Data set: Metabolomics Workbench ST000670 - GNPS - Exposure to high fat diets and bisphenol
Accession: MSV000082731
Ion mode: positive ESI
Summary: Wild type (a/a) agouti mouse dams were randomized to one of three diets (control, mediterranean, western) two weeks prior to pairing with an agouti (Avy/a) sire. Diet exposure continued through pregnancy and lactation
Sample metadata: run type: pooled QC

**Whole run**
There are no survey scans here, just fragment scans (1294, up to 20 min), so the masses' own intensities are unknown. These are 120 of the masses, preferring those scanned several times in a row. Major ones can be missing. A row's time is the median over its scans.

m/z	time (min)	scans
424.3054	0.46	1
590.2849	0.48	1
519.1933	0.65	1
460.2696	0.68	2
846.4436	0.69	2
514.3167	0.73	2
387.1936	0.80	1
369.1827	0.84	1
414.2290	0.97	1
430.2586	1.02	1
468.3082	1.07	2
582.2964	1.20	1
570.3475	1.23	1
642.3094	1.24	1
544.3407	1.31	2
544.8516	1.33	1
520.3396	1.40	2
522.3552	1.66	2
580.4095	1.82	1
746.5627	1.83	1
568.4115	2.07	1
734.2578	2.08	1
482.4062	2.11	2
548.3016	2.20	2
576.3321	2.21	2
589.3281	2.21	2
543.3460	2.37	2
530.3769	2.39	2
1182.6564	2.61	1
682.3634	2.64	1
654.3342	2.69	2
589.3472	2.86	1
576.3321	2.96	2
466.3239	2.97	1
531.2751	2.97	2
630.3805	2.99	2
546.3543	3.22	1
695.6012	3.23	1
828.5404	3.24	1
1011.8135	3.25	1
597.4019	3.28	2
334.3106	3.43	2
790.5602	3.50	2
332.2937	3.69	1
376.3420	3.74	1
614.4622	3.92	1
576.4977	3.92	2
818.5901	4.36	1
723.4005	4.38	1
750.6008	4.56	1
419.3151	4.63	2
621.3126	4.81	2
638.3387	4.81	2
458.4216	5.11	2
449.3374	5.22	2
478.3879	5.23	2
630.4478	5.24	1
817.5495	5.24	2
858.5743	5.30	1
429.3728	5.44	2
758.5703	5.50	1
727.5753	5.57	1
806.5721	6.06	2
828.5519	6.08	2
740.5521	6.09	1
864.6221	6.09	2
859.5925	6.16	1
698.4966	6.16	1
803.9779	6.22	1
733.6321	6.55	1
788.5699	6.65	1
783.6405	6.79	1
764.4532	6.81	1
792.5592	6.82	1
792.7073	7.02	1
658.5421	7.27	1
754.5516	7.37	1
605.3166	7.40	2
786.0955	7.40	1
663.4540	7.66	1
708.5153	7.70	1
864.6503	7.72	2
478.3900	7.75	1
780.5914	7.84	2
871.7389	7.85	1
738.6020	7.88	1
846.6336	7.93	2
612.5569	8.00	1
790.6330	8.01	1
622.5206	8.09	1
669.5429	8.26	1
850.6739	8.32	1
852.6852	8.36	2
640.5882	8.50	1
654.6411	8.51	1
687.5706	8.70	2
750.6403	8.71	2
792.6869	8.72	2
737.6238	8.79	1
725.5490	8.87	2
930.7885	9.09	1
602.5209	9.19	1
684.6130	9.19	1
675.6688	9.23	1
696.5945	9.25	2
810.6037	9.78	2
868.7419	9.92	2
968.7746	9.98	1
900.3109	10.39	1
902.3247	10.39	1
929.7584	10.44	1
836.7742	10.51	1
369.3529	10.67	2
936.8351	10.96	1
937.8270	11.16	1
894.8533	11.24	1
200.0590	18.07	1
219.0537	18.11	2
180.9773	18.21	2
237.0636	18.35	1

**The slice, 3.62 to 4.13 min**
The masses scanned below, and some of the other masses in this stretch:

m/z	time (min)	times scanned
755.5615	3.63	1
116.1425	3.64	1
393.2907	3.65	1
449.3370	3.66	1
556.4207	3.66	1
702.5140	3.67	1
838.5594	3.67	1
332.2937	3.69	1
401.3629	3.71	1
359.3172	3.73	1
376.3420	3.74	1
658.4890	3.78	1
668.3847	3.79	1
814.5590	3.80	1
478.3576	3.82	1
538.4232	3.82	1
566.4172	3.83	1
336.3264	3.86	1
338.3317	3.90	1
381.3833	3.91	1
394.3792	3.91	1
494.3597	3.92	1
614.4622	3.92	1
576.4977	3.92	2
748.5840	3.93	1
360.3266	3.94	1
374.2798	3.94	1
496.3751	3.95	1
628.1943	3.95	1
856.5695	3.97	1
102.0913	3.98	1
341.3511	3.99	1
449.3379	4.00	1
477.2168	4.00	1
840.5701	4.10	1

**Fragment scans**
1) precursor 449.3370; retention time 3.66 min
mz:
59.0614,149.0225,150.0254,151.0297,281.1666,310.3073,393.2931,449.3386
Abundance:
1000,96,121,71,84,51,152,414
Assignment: Formula candidates: C26H45N2O4+ 0.16. Fragments with one fitting formula: 59.0614 C2H7N2+.

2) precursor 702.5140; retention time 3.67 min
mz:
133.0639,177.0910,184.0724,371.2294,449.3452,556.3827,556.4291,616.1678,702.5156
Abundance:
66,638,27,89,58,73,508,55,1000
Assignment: [M+H]+ of C39H67N5O6: Soblidotin, CCC(C)C(C(CC(=O)N1CCCC1C(OC)C(C)C(=O)NCCc1ccccc1)OC)N(C)C(=O)C(NC(=O)C(C(C)C)N(C)C)C(C)C, or an isomer much like it. Confidence 0.91.
Chance of each structure for C39H67N5O6 [M+H]+:
0.13 Soblidotin, CCC(C)C(C(CC(=O)N1CCCC1C(OC)C(C)C(=O)NCCc1ccccc1)OC)N(C)C(=O)C(NC(=O)C(C(C)C)N(C)C)C(C)C
0.87 other
Annotated peaks:
133.0639: C9H9O+
177.0910: C11H13O2+
371.2294: C17H31N4O5+
556.3827: C31H50N5O4+
702.5156: C39H68N5O6+ (precursor)

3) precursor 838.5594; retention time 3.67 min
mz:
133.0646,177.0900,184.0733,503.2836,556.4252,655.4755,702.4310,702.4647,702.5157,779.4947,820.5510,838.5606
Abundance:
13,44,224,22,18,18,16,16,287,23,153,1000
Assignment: Best ion formula, uncertain: C46H81NO10P+. Confidence 0.71.
Annotated peaks:
133.0646: C9H9O+
177.0900: C11H13O2+
184.0733: C5H15NO4P+
702.4310: C36H65NO10P+
702.4647: C37H69NO9P+
820.5510: C46H79NO9P+
838.5606: C46H81NO10P+ (precursor)

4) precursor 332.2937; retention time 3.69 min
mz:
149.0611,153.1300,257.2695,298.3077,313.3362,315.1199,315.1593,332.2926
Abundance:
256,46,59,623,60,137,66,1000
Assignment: Best ion formula, uncertain: C20H39NNaO+. This ion alone may not settle the call.

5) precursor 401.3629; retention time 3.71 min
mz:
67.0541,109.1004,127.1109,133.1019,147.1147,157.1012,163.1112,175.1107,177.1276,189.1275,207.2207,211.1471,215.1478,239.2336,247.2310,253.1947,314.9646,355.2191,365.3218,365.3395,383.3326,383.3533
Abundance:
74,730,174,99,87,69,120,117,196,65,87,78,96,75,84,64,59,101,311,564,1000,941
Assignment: Precursor loses H2O to 383.3533, 2 H2O to 365.3395. Fragments with one fitting formula: 157.1012 C12H13+, 133.1019 C10H13+, 67.0541 C5H7+.

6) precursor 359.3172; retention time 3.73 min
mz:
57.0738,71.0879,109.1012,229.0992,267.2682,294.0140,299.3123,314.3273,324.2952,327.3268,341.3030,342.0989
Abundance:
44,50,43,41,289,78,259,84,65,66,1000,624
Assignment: Tentatively the lipid MG 18:0 (C21H42O4, [M+H]+). Confidence 0.67.
Annotated peaks:
109.1012: C8H13+
267.2682: C18H35O+
341.3030: C21H41O3+

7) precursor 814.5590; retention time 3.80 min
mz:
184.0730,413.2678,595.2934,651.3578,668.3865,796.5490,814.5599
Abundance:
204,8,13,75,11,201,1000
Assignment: Best ion formula, uncertain: C44H81NO10P+. Confidence 0.83.
Annotated peaks:
184.0730: C5H15NO4P+
796.5490: C44H79NO9P+
814.5599: C44H81NO10P+ (precursor)

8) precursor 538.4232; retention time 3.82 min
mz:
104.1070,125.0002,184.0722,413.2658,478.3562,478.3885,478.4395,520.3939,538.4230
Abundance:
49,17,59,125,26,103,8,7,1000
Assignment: Best ion formula, uncertain: C28H61NO6P+.

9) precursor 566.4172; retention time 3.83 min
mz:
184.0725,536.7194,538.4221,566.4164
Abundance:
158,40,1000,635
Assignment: Likely the lipid LPC 21:0 (C29H60NO7P, [M+H]+). Confidence 0.70.
Annotated peaks:
184.0725: C5H15NO4P+
538.4221: C28H61NO6P+
566.4164: C29H61NO7P+ (precursor)

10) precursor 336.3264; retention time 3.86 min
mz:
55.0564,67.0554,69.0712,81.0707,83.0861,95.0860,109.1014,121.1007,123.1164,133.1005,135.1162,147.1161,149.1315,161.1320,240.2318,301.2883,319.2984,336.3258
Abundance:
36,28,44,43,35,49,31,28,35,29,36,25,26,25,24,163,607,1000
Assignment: The ion is C22H42NO+. Confidence 0.99.
Annotated peaks:
67.0554: C5H7+
69.0712: C5H9+
81.0707: C6H9+
83.0861: C6H11+
95.0860: C7H11+
109.1014: C8H13+
121.1007: C9H13+
123.1164: C9H15+
133.1005: C10H13+
135.1162: C10H15+
147.1161: C11H15+
149.1315: C11H17+
161.1320: C12H17+
240.2318: C15H30NO+
301.2883: C22H37+
319.2984: C22H39O+
336.3258: C22H42NO+ (precursor)

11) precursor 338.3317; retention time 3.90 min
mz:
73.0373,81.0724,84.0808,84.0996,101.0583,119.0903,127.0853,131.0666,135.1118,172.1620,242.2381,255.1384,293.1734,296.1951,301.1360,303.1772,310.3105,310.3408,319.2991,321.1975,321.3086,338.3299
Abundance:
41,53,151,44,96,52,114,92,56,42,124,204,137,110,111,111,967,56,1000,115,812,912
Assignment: Fragments with one fitting formula: 135.1118 C5H15N2O2+, 84.0808 C5H10N+. Often a marker: 84.0808 (lysine or pipecolate immonium); isomers are possible.

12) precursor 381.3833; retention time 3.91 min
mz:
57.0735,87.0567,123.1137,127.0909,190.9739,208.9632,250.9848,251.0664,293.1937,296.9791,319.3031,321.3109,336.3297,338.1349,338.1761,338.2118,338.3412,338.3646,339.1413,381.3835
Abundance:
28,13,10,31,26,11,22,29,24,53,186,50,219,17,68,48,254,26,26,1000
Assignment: The ion is C24H49N2O+. This scan alone may not settle the call.

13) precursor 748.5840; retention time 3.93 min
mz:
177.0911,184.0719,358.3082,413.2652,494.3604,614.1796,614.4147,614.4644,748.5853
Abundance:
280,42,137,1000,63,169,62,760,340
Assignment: Formula candidates: C41H83NO8P+ 0.52. The first would be C41H82NO8P as [M+H]+. Under C41H83NO8P+: peaks explained: 494.3604 C25H53NO6P+, 413.2652 C19H42O7P+, 184.0719 C5H15NO4P+, 177.0911 C11H13O2+.

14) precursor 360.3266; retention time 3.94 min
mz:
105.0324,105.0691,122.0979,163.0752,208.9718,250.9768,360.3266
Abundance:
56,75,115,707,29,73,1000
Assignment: The ion is C24H42NO+.

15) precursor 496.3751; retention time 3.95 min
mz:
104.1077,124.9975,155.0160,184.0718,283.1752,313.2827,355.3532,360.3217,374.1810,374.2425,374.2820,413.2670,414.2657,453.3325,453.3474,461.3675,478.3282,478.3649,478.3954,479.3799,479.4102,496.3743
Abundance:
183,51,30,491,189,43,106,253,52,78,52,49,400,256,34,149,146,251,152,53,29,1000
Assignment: The ion is C25H55NO6P+. This scan alone may not settle the call.

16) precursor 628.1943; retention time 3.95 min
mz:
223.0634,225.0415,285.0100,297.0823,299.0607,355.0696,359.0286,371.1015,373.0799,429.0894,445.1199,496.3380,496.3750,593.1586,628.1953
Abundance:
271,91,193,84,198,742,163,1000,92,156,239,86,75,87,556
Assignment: Reads as siloxane background ion. Confidence 0.95.

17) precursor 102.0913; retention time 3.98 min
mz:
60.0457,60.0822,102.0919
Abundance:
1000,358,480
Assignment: Best ion formula, uncertain: C5H12NO+. Confidence 0.81.
Annotated peaks:
60.0457: C2H6NO+
102.0919: C5H12NO+ (precursor)

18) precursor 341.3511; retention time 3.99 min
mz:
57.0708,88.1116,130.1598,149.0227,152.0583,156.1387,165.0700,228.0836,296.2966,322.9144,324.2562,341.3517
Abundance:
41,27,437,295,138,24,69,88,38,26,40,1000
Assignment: Fragments with one fitting formula: 130.1598 C8H20N+, 88.1116 C5H14N+, 57.0708 C4H9+.

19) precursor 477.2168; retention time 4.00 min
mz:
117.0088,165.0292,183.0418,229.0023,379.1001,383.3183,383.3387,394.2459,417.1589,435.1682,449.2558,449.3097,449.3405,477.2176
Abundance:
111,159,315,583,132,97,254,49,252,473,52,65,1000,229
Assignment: Best ion formula, uncertain: C22H39O7P2+. This scan alone may not settle the call.

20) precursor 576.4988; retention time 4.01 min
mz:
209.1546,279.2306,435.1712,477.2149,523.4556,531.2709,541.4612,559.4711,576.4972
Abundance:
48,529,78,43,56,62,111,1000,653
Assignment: Likely formula C36H62O4 ([M+NH4]+, ion C36H66NO4+). Confidence 0.74.
Annotated peaks:
209.1546: C13H21O2+
279.2306: C18H31O2+
541.4612: C36H61O3+
559.4711: C36H63O4+
576.4972: C36H66NO4+ (precursor)

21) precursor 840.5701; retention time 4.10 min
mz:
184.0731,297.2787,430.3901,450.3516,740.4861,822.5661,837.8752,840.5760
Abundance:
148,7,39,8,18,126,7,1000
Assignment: Likely formula C46H82NO10P ([M+H]+, ion C46H83NO10P+). Confidence 0.71.
Annotated peaks:
184.0731: C5H15NO4P+
297.2787: C19H37O2+
430.3901: C25H52NO4+
740.4861: C40H71NO9P+
822.5661: C46H81NO9P+
840.5760: C46H83NO10P+ (precursor)

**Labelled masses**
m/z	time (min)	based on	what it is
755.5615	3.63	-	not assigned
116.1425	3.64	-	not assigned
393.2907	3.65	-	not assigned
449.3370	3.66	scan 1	not assigned
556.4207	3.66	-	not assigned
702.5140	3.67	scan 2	Soblidotin or an isomer, C39H67N5O6 [M+H]+
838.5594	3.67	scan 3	tentatively C46H81NO10P+
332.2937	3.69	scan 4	tentatively C20H39NNaO+
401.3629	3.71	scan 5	not assigned
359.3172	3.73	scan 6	tentatively MG 18:0, C21H42O4 [M+H]+
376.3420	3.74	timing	probably [M+NH4]+ of the molecule that gives 359.3172 (tentatively MG 18:0)
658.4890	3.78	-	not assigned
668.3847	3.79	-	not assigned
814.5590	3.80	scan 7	tentatively C44H81NO10P+
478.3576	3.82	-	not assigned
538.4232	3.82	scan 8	tentatively C28H61NO6P+
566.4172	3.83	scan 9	likely LPC 21:0, C29H60NO7P [M+H]+
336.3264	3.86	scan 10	C22H42NO+
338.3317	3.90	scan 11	not assigned
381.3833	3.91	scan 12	probably C24H49N2O+
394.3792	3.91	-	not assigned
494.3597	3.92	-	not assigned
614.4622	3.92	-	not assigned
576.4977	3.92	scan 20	probably C36H62O4 [M+NH4]+
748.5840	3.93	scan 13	not assigned
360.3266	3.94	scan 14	probably C24H42NO+
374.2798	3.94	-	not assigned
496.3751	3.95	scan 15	probably C25H55NO6P+
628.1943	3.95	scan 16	probably a siloxane background ion
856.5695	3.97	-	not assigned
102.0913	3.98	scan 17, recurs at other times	tentatively C5H12NO+ (perhaps background, or a peak's tail)
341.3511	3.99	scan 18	not assigned
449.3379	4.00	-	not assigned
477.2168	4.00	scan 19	tentatively C22H39O7P2+
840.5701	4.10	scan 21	probably C46H82NO10P [M+H]+

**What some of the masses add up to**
- At 3.73 min, 2 masses probably come from one molecule, tentatively MG 18:0 (C21H42O4): 359.3172 [M+H]+ and 376.3420 [M+NH4]+.